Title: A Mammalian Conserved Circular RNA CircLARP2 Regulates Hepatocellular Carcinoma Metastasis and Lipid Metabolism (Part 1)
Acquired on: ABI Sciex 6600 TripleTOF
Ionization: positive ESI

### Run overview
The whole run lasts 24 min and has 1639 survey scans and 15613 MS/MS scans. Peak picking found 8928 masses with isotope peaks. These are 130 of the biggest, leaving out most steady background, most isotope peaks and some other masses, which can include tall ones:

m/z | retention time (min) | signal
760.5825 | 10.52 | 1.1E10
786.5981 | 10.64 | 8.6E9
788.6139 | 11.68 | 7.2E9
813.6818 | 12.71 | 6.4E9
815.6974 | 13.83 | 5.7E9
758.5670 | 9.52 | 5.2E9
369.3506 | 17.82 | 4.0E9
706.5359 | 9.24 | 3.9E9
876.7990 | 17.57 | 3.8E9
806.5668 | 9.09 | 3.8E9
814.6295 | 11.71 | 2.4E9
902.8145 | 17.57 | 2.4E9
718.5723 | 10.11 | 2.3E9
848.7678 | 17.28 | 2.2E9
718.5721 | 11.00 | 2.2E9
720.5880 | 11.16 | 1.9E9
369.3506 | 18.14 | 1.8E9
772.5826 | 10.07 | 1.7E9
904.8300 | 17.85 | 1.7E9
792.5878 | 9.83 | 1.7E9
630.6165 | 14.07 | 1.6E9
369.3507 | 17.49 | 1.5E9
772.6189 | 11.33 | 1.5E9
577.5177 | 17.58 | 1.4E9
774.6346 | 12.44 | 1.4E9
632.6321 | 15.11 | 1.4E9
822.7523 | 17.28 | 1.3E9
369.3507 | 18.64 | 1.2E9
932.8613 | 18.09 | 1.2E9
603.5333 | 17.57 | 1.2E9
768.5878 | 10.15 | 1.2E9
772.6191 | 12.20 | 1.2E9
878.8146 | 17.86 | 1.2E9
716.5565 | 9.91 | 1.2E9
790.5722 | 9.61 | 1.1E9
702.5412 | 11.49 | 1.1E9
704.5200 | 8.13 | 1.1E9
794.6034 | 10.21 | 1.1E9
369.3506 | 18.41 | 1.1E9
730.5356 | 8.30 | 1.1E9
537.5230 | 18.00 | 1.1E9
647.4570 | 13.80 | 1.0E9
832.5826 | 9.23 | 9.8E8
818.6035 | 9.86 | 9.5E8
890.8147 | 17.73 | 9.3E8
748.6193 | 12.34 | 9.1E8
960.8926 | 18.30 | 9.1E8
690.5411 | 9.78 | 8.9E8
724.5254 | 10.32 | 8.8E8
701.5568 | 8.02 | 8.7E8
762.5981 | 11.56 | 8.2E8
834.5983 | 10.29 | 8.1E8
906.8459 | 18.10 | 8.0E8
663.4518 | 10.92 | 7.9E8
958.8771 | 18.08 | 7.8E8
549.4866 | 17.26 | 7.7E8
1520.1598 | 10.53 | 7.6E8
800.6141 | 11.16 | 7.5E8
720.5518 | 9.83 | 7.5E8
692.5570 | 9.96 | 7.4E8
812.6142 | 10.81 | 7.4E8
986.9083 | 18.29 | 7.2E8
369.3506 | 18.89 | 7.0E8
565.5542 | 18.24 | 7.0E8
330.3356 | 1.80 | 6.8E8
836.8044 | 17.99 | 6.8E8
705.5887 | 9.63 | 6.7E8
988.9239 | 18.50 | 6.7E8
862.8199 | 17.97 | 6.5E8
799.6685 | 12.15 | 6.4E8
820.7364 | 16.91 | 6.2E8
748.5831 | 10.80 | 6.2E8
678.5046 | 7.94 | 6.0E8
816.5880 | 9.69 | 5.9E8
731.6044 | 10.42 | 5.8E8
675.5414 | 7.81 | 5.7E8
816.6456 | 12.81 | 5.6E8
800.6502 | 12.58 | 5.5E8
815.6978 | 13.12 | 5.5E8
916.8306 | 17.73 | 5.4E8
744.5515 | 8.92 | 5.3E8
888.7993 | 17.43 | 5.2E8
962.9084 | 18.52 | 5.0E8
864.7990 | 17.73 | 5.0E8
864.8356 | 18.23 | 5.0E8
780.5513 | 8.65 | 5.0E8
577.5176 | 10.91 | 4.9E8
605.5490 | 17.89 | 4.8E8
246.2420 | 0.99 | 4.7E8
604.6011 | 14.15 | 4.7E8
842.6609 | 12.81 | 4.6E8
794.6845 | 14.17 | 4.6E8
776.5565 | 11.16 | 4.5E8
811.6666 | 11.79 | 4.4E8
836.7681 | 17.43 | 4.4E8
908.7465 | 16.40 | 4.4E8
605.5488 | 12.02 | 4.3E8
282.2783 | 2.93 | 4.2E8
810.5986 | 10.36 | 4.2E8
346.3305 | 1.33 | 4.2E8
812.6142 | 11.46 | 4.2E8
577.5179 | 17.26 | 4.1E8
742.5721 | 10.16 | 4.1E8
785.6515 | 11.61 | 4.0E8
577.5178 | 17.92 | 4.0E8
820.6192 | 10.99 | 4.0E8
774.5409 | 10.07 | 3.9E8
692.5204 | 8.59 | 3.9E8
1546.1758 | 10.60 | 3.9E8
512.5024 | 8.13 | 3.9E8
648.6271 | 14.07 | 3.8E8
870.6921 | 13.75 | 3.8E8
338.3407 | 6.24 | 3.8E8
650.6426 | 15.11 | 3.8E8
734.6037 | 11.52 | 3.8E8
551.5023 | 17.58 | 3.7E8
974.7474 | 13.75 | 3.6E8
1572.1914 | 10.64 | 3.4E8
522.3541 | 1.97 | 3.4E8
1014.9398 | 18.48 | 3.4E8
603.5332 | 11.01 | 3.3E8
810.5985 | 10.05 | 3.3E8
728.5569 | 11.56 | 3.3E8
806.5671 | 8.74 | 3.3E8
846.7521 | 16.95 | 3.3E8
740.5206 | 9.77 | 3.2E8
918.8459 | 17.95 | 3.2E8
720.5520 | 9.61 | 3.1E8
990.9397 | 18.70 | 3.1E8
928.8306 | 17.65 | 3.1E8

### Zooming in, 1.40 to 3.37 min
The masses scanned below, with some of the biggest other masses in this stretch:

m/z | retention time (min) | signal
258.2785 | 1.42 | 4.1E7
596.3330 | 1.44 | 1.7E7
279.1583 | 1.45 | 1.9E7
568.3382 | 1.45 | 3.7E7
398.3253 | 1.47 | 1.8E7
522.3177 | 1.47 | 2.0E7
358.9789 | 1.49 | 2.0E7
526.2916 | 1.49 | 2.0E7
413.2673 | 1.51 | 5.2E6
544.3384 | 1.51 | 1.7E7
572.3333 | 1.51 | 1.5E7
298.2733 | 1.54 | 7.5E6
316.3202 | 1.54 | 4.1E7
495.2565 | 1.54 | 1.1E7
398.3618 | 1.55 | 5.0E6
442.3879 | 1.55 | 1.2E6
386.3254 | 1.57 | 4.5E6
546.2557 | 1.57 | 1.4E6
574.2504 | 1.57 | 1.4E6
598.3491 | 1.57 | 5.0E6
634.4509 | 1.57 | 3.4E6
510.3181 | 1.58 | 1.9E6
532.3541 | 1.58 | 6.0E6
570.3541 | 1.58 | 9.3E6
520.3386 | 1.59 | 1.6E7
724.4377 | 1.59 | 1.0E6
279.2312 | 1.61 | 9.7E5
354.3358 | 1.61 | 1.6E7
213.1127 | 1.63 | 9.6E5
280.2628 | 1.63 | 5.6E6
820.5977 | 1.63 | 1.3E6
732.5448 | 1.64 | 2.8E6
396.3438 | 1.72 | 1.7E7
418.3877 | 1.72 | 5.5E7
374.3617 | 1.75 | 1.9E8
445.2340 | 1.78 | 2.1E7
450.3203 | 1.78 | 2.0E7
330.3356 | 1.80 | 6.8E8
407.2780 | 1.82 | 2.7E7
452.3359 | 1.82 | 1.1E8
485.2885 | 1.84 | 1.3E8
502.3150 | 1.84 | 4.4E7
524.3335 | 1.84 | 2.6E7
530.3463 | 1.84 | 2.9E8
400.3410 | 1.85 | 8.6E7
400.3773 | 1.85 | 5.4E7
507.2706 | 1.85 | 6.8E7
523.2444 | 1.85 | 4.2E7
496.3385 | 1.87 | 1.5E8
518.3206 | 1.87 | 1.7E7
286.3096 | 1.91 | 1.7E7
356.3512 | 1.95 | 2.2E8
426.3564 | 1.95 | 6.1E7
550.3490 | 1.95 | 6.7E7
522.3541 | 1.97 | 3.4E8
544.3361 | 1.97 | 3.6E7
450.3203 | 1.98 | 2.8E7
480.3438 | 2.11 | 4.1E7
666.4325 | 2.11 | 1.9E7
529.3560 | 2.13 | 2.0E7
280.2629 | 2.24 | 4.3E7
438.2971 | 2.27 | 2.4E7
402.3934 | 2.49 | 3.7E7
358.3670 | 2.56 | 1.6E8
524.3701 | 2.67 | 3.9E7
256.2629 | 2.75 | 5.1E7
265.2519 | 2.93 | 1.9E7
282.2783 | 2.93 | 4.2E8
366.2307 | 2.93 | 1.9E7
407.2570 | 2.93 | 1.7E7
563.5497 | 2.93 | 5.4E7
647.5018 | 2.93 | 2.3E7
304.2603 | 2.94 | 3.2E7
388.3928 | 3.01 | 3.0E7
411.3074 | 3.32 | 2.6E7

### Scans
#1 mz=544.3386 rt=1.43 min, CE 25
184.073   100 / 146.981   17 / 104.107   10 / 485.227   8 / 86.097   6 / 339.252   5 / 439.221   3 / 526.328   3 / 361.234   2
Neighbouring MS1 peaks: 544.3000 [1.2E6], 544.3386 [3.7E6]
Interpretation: Probably LPC 20:4, C28H50NO7P, as [M+H]+. Confidence 0.78.
Assigned peaks:
86.097 C5H12N+
104.107 C5H14NO+
184.073 C5H15NO4P+
339.252 C20H35O4+

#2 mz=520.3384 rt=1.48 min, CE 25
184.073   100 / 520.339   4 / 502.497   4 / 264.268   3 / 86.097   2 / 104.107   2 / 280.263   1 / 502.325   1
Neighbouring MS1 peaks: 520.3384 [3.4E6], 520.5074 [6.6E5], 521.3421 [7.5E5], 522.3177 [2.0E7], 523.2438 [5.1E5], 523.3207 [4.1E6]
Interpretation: Ion C26H51NO7P+, likely [M+H]+ of C26H50NO7P; structure open. Confidence 0.95. Class: Glycerophospholipids.
Assigned peaks:
184.073 C5H15NO4P+
520.339 precursor

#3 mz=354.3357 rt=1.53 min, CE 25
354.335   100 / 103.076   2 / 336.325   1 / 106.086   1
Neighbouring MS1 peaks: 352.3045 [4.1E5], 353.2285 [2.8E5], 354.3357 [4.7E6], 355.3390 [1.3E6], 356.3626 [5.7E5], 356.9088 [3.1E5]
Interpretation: Tentative composition C22H44NO2+. Confidence 0.66.
Assigned peaks:
103.076 C5H11O2+
106.086 C4H12NO2+
354.335 precursor

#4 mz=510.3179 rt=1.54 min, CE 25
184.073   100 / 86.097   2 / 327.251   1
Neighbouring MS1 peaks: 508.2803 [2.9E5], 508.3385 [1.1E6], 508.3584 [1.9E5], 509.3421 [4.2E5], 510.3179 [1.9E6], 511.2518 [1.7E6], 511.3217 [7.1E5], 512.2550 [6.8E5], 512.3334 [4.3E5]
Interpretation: Probably PC 16:0, C24H48NO8P, as [M+H]+. Confidence 0.81.
Assigned peaks:
184.073 C5H15NO4P+

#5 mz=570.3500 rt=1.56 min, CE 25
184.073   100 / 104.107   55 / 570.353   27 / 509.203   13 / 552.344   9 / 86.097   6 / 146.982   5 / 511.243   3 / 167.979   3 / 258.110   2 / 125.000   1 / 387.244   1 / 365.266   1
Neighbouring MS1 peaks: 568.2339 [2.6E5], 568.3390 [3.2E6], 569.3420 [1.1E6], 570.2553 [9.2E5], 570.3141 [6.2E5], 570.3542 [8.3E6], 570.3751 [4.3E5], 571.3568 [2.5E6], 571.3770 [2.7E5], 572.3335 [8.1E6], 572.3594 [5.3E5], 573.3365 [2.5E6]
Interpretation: Candidate ion formulas, none certain: C28H54NNaO7P+, score 0.54. Top candidate: [M+Na]+ of C28H54NO7P. If C28H54NNaO7P+: fragment formulas: 552.344 C28H52NNaO6P+, 146.982 C2H5NaO4P+, 104.107 C5H14NO+, 86.097 C5H12N+.

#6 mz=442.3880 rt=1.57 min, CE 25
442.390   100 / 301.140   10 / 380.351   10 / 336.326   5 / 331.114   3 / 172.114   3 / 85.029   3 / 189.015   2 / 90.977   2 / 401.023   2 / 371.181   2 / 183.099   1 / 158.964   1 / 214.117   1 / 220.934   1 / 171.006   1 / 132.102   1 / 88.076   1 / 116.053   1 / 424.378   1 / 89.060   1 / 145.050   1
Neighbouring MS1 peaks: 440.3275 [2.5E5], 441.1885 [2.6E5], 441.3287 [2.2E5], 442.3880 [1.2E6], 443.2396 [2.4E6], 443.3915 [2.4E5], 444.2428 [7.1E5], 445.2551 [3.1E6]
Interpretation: By mass alone: 132.102 C6H14NO2+, 89.060 C4H9O2+, 85.029 C4H5O2+.

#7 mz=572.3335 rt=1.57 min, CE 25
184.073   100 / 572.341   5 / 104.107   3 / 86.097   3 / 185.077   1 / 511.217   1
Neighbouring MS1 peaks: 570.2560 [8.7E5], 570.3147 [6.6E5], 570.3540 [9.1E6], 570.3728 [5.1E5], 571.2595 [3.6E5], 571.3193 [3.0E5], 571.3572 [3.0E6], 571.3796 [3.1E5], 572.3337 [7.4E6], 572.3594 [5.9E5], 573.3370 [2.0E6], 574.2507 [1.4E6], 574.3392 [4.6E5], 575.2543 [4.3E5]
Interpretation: Tentative composition C29H51NO8P+.
Assigned peaks:
184.073 C5H15NO4P+
572.341 precursor

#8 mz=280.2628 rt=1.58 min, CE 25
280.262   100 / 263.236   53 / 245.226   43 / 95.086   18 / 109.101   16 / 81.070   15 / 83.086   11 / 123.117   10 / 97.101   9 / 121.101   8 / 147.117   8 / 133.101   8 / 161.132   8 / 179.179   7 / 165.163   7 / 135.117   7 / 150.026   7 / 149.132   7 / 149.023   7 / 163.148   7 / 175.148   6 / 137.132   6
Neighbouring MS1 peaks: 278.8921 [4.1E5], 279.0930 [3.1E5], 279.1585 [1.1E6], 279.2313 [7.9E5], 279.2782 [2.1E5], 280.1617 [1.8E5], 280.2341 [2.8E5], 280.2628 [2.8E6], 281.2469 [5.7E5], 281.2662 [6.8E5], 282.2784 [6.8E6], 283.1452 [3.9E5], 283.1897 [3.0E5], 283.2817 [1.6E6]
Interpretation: Ion formula C18H34NO+; adduct and structure open. Confidence 1.00.
Assigned peaks:
81.070 C6H9+ (C12H25NO lost)
83.086 C6H11+ (C12H23NO lost)
95.086 C7H11+ (C11H23NO lost)
97.101 C7H13+ (C11H21NO lost)
109.101 C8H13+ (C10H21NO lost)
121.101 C9H13+ (C9H21NO lost)
123.117 C9H15+ (C9H19NO lost)
133.101 C10H13+
135.117 C10H15+ (C8H19NO lost)
137.132 C10H17+ (C8H17NO lost)
147.117 C11H15+
149.132 C11H17+ (C7H17NO lost)
163.148 C12H19+ (C6H15NO lost)
165.163 C12H21+ (C6H13NO lost)
179.179 C13H23+ (C5H11NO lost)
245.226 C18H29+ (H2O + NH3 lost)
263.236 C18H31O+ (NH3 lost)
280.262 precursor

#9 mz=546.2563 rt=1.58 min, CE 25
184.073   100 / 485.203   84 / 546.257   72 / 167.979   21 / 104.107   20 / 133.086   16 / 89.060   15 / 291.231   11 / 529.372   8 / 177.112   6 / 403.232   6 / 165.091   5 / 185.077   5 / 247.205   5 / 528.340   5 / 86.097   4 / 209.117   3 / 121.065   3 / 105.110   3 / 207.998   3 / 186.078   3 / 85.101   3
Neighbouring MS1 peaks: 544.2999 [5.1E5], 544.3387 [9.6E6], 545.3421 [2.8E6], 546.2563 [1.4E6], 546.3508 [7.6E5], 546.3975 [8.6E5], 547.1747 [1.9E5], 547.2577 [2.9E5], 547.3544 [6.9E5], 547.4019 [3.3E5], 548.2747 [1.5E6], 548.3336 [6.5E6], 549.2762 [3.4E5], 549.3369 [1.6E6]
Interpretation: By mass alone: 133.086 C6H13O3+, 104.107 C5H14NO+, 89.060 C4H9O2+. The spectrum may be mixed.

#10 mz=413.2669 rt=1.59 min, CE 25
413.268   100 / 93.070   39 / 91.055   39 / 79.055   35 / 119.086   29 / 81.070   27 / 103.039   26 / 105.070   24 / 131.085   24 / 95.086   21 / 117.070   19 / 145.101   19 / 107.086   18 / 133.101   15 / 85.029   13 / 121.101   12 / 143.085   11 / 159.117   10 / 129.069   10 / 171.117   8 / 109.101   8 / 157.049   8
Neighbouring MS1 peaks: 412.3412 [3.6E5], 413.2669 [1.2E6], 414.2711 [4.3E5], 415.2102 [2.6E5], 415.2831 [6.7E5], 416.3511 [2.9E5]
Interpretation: Ion formula C26H37O4+; adduct and structure open. Confidence 0.99.
Assigned peaks:
79.055 C6H7+
81.070 C6H9+
85.029 C4H5O2+
91.055 C7H7+
93.070 C7H9+
95.086 C7H11+
103.039 C4H7O3+
105.070 C8H9+
107.086 C8H11+
109.101 C8H13+
117.070 C9H9+
119.086 C9H11+
121.101 C9H13+
129.069 C10H9+
131.085 C10H11+
133.101 C10H13+
143.085 C11H11+
145.101 C11H13+
157.049 C7H9O4+
159.117 C12H15+
171.117 C13H15+
413.268 precursor

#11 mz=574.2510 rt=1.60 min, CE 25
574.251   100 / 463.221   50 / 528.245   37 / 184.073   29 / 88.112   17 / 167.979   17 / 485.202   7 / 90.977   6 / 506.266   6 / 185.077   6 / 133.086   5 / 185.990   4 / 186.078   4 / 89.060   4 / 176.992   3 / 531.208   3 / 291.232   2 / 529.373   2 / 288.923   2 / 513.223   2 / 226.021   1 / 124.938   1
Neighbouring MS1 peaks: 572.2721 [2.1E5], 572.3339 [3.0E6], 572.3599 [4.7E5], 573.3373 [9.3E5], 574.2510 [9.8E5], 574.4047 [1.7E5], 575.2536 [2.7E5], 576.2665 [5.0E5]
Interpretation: By mass alone: 133.086 C6H13O3+, 89.060 C4H9O2+, 88.112 C5H14N+.

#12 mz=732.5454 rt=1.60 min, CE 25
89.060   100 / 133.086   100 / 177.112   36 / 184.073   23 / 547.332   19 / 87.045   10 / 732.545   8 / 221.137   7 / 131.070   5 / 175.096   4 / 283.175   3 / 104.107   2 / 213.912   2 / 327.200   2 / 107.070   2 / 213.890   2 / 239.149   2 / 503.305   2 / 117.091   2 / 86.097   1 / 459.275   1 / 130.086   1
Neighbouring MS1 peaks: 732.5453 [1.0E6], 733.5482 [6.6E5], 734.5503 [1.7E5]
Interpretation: [M+NH4]+ of C36H74O13; a weak lead is CCCCCCCCCCCCOCCOCCOCCOCCOCCOCCOCCOCCOCCOCCOCCOCCO or something close to it. Confidence 0.58. Class: Organooxygen compounds.
Assigned peaks:
87.045 C4H7O2+
89.060 C4H9O2+
131.070 C6H11O3+
133.086 C6H13O3+
177.112 C8H17O4+
547.332 C24H51O13+ (C12H27N lost)
732.545 precursor

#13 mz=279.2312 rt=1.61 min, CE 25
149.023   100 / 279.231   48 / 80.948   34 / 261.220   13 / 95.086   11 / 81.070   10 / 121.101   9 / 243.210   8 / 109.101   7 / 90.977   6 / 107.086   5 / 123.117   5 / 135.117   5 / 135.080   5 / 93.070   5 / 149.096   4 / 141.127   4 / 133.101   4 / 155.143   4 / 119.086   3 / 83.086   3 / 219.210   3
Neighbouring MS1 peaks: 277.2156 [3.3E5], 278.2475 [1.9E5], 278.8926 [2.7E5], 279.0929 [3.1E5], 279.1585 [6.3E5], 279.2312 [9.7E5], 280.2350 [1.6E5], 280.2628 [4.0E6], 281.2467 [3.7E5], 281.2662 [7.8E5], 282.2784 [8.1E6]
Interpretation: Ion formula C18H31O2+; adduct and structure open. May be an in-source fragment. The spectrum may be mixed.

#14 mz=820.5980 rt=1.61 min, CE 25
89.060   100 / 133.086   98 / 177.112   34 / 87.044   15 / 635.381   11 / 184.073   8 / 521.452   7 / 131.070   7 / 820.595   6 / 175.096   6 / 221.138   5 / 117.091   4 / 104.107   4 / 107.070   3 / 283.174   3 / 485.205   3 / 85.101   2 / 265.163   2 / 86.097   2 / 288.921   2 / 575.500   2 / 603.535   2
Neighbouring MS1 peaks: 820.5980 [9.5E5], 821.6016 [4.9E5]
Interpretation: By mass alone: 133.086 C6H13O3+, 131.070 C6H11O3+, 89.060 C4H9O2+, 87.044 C4H7O2+.

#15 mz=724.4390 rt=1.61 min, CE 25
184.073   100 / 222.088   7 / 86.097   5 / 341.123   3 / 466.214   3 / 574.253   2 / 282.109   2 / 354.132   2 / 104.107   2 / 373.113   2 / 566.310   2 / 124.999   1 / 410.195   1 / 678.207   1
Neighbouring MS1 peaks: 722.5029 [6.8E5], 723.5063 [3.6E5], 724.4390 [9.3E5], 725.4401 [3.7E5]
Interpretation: Candidate ion formulas, none certain: C35H67NO12P+, score 0.40.

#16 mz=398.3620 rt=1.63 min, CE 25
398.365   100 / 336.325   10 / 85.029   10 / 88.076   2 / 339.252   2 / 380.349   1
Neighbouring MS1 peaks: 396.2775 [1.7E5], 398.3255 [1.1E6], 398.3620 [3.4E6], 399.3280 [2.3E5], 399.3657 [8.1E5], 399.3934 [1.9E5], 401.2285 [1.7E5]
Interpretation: Tentative composition C24H48NO3+. Confidence 0.84.
Assigned peaks:
85.029 C4H5O2+
88.076 C4H10NO+
336.325 C22H42NO+ (C2H6O2 lost)
398.365 precursor

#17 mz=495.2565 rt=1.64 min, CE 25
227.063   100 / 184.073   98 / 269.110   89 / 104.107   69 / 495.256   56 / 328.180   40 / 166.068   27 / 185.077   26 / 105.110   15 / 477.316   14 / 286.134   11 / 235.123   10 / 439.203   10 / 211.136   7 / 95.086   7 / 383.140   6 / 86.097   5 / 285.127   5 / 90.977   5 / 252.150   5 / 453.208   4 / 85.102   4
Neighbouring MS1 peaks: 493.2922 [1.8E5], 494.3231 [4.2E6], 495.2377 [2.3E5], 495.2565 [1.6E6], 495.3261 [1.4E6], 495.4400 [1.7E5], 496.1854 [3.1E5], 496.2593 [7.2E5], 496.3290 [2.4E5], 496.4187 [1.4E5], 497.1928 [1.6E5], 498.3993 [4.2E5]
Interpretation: By mass alone: 104.107 C5H14NO+, 95.086 C7H11+. The spectrum may be mixed.

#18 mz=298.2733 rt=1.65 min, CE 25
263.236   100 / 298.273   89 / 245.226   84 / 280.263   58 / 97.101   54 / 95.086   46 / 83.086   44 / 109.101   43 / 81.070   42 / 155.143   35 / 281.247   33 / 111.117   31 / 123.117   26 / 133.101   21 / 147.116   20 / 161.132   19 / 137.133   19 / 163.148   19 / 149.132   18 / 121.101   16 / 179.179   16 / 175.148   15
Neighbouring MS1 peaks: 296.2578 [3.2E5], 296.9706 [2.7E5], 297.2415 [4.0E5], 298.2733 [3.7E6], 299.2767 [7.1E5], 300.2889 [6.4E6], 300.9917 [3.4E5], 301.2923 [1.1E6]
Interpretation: Ion formula C18H36NO2+; adduct and structure open. Confidence 1.00. Class: Fatty Acyls.
Assigned peaks:
81.070 C6H9+
83.086 C6H11+
95.086 C7H11+
97.101 C7H13+
109.101 C8H13+ (C10H23NO2 lost)
111.117 C8H15+ (C10H21NO2 lost)
121.101 C9H13+
123.117 C9H15+ (C9H21NO2 lost)
133.101 C10H13+
137.133 C10H17+ (C8H19NO2 lost)
147.116 C11H15+
149.132 C11H17+
155.143 C10H19O+ (C8H17NO lost)
161.132 C12H17+
163.148 C12H19+
179.179 C13H23+ (C5H13NO2 lost)
245.226 C18H29+ (2 H2O + NH3 lost)
263.236 C18H31O+ (H2O + NH3 lost)
280.263 C18H34NO+ (H2O lost)
281.247 C18H33O2+ (NH3 lost)
298.273 precursor

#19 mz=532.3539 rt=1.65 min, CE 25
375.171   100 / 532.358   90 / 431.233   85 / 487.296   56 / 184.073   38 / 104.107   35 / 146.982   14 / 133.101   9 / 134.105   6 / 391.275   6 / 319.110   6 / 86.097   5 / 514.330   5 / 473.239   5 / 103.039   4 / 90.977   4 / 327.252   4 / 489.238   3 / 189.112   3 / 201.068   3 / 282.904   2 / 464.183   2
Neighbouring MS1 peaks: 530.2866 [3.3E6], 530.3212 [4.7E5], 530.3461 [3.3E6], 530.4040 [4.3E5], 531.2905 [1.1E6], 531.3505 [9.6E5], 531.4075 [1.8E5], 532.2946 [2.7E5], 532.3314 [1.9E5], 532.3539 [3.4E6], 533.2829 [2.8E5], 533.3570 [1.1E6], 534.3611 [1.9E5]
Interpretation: Precursor loses C2H7N to 487.296. By mass alone: 133.101 C10H13+, 104.107 C5H14NO+, 86.097 C5H12N+.

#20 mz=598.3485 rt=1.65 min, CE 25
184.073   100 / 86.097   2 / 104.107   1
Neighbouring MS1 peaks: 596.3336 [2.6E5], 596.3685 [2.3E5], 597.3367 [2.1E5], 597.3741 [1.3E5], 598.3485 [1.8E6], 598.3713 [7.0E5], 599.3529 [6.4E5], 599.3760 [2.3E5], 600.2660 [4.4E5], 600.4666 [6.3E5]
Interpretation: Tentative composition C31H53NO8P+.
Assigned peaks:
184.073 C5H15NO4P+

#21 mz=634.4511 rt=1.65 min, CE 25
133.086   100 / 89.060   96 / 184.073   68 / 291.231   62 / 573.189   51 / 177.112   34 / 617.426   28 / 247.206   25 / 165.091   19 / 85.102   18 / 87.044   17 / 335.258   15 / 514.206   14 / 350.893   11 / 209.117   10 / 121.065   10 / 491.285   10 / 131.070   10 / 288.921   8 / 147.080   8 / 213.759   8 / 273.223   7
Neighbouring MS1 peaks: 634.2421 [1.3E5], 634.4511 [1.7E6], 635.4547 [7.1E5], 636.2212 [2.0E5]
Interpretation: Precursor loses NH3 to 617.426. By mass alone: 133.086 C6H13O3+, 131.070 C6H11O3+, 121.065 C8H9O+, 89.060 C4H9O2+, 87.044 C4H7O2+, 85.102 C6H13+.

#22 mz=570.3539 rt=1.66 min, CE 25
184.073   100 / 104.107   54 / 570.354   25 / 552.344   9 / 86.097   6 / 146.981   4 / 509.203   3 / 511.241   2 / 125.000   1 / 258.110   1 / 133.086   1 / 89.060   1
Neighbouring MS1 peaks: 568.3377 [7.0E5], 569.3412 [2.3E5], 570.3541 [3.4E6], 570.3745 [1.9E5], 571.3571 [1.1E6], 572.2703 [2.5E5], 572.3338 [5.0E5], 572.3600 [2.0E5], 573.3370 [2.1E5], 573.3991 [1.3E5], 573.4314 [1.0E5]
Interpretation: [M+H]+ of LPC 22:5, C30H52NO7P. Confidence 0.90.
Assigned peaks:
86.097 C5H12N+
104.107 C5H14NO+
184.073 C5H15NO4P+
552.344 C30H51NO6P+ (H2O lost)
570.354 precursor

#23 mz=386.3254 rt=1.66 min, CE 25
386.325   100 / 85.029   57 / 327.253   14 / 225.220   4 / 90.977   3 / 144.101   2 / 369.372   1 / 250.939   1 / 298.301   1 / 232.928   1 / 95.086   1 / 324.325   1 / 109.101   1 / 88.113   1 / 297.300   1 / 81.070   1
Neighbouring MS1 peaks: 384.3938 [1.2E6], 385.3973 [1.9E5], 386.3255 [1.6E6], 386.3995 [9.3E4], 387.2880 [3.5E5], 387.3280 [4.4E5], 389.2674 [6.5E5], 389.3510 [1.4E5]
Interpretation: CAR 15:0, C22H43NO4, [M+H]+; acylcarnitine by its class-specific fragments.
Assigned peaks:
85.029 C4H5O2+
327.253 C19H35O4+ (C3H9N lost)
386.325 precursor

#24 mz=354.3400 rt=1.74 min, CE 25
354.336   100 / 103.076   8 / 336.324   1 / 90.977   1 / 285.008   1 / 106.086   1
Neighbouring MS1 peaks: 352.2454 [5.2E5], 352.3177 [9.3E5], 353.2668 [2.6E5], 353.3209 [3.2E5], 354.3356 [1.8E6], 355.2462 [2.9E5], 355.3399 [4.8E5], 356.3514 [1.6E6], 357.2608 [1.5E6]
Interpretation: By mass alone: 106.086 C4H12NO2+, 103.076 C5H11O2+.

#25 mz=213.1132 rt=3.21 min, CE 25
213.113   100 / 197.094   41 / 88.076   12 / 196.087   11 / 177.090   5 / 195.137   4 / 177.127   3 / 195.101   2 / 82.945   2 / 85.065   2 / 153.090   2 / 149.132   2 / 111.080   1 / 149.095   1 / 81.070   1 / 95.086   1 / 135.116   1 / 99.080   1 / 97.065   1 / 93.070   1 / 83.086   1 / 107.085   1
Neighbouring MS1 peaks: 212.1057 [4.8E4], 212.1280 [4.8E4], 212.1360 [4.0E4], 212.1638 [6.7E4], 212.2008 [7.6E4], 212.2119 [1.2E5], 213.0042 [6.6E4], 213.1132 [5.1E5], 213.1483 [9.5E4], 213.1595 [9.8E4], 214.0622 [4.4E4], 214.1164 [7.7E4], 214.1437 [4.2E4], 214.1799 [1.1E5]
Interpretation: Ion C12H13N4+, likely [M+H]+ of C12H12N4; structure open. Confidence 0.86.
Assigned peaks:
196.087 C12H10N3+ (NH3 lost)
197.094 C12H11N3+•
213.113 precursor
Candidates for C12H12N4 [M+H]+, with the chance of each:
carbazole-3,6,9-triamine, Nc1ccc2c(c1)c1cc(N)ccc1n2N: 0.13
carbazole-2,7,9-triamine, Nc1ccc2c3ccc(N)cc3n(N)c2c1: 0.10
5,10-dihydrophenazine-2,8-diamine, Nc1ccc2c(c1)Nc1cc(N)ccc1N2: 0.05
biphenylene-2,3,6,7-tetramine, Nc1cc2c(cc1N)-c1cc(N)c(N)cc1-2: 0.05
something else: 0.67

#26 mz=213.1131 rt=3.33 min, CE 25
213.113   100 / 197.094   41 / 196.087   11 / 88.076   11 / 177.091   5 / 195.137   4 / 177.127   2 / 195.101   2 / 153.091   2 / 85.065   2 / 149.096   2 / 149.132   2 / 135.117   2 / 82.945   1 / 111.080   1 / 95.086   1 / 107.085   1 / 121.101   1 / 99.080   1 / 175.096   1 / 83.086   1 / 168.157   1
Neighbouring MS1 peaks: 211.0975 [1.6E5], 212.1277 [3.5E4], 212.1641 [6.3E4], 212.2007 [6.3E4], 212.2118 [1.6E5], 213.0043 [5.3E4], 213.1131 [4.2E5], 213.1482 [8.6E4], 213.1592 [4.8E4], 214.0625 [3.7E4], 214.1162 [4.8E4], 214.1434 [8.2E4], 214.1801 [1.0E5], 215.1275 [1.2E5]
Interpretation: Ion C12H13N4+, likely [M+H]+ of C12H12N4; structure open. Confidence 0.86.
Assigned peaks:
196.087 C12H10N3+ (NH3 lost)
197.094 C12H11N3+•
213.113 precursor
Candidates for C12H12N4 [M+H]+, with the chance of each:
carbazole-3,6,9-triamine, Nc1ccc2c(c1)c1cc(N)ccc1n2N: 0.13
carbazole-2,7,9-triamine, Nc1ccc2c3ccc(N)cc3n(N)c2c1: 0.10
5,10-dihydrophenazine-2,8-diamine, Nc1ccc2c(c1)Nc1cc(N)ccc1N2: 0.05
biphenylene-2,3,6,7-tetramine, Nc1cc2c(cc1N)-c1cc(N)c(N)cc1-2: 0.05
something else: 0.67

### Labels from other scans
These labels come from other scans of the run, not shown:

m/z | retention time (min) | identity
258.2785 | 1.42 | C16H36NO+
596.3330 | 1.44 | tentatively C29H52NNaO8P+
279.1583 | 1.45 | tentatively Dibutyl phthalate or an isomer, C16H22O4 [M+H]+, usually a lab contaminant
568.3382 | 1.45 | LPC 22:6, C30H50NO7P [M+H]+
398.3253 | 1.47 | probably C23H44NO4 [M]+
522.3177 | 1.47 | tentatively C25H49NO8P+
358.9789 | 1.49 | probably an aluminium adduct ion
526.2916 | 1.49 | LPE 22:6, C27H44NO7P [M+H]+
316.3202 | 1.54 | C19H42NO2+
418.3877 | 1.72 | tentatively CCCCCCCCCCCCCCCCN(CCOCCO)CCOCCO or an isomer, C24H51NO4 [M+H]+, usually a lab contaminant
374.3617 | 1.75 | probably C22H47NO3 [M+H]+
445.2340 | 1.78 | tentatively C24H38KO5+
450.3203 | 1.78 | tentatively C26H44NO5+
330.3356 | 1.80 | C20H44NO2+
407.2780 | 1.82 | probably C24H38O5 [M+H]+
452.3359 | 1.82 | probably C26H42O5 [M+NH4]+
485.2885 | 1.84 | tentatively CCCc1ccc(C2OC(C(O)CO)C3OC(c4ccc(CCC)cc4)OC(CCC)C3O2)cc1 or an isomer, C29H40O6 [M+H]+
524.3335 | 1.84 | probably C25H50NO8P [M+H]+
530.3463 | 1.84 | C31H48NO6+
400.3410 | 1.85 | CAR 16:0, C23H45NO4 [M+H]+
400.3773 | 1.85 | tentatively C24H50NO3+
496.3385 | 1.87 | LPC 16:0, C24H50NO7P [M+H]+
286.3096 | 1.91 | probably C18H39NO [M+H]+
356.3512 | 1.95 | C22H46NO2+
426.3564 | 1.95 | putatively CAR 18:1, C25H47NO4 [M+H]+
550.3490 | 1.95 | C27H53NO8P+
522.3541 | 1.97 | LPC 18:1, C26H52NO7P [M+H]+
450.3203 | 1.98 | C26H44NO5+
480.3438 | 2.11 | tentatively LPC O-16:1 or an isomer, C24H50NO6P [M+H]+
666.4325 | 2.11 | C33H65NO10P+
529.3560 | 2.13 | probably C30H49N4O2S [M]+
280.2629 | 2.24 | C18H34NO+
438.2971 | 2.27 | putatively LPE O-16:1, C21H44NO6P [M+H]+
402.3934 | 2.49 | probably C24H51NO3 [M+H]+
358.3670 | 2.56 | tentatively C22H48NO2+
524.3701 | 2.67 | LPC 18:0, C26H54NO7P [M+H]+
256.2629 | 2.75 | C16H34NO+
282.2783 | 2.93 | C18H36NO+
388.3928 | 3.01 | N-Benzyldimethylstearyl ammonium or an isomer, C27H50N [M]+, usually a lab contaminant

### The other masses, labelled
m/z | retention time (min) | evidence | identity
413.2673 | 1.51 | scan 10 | C26H37O4+
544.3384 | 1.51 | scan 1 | likely LPC 20:4, C28H50NO7P [M+H]+
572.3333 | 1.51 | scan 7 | tentatively C29H51NO8P+
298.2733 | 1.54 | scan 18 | C18H36NO2+
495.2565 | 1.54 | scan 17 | unknown
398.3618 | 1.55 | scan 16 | tentatively C24H48NO3+
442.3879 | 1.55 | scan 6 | unknown
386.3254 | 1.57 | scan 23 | CAR 15:0, C22H43NO4 [M+H]+
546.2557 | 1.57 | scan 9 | unknown
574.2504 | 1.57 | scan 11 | unknown
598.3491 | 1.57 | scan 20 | tentatively C31H53NO8P+
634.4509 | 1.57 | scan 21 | unknown
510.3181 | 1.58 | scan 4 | likely PC 16:0, C24H48NO8P [M+H]+
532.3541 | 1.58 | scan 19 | unknown
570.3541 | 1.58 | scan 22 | LPC 22:5, C30H52NO7P [M+H]+
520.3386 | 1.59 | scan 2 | probably C26H50NO7P [M+H]+
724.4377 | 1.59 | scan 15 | unknown
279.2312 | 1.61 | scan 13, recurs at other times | probably C18H31O2+ (the spectrum may be mixed) (perhaps background, or a peak's tail)
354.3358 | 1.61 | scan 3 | tentatively C22H44NO2+
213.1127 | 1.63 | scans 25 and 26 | probably C12H12N4 [M+H]+
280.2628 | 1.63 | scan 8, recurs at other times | C18H34NO+ (perhaps background, or a peak's tail)
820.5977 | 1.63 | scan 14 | unknown
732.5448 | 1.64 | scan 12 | tentatively CCCCCCCCCCCCOCCOCCOCCOCCOCCOCCOCCOCCOCCOCCOCCOCCO or an isomer, C36H74O13 [M+NH4]+, usually a lab contaminant
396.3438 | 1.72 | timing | probably [M+Na]+ of the molecule that gives 374.3617 (C22H47NO3)
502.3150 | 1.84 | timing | probably [M+NH4]+ of the molecule that gives 485.2885 (C29H40O6)
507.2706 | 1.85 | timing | probably [M+Na]+ of the molecule that gives 485.2885 (C29H40O6)
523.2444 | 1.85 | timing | probably [M+K]+ of the molecule that gives 485.2885 (C29H40O6)
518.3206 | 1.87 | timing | probably [M+Na]+ of the molecule that gives 496.3385 (LPC 16:0)
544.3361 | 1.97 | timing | probably [M+Na]+ of the molecule that gives 522.3541 (LPC 18:1)
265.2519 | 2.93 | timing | probably [M+H-NH3]+ of the molecule that gives 282.2783 (C18H35NO)
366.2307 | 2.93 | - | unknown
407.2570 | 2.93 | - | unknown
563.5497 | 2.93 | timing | probably [2M+H]+ of the molecule that gives 282.2783 (C18H35NO)
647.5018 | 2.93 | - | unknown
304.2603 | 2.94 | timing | probably [M+Na]+ of the molecule that gives 282.2783 (C18H35NO)
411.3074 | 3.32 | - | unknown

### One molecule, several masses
- At 1.75 min, 2 masses probably come from one molecule, C22H47NO3: 374.3617 [M+H]+ and 396.3438 [M+Na]+.
- At 1.84 min, 4 masses probably come from one molecule, tentatively CCCc1ccc(C2OC(C(O)CO)C3OC(c4ccc(CCC)cc4)OC(CCC)C3O2)cc1 or an isomer (C29H40O6): 485.2885 [M+H]+, 507.2706 [M+Na]+, 502.3150 [M+NH4]+ and 523.2444 [M+K]+.
- At 1.87 min, 2 masses probably come from one molecule, LPC 16:0 (C24H50NO7P): 496.3385 [M+H]+ and 518.3206 [M+Na]+.
- At 1.97 min, 2 masses probably come from one molecule, LPC 18:1 (C26H52NO7P): 522.3541 [M+H]+ and 544.3361 [M+Na]+.
- At 2.93 min, 4 masses probably come from one molecule, C18H35NO: 282.2783 [M+H]+, 304.2603 [M+Na]+, 563.5497 [2M+H]+ and 265.2519 [M+H-NH3]+.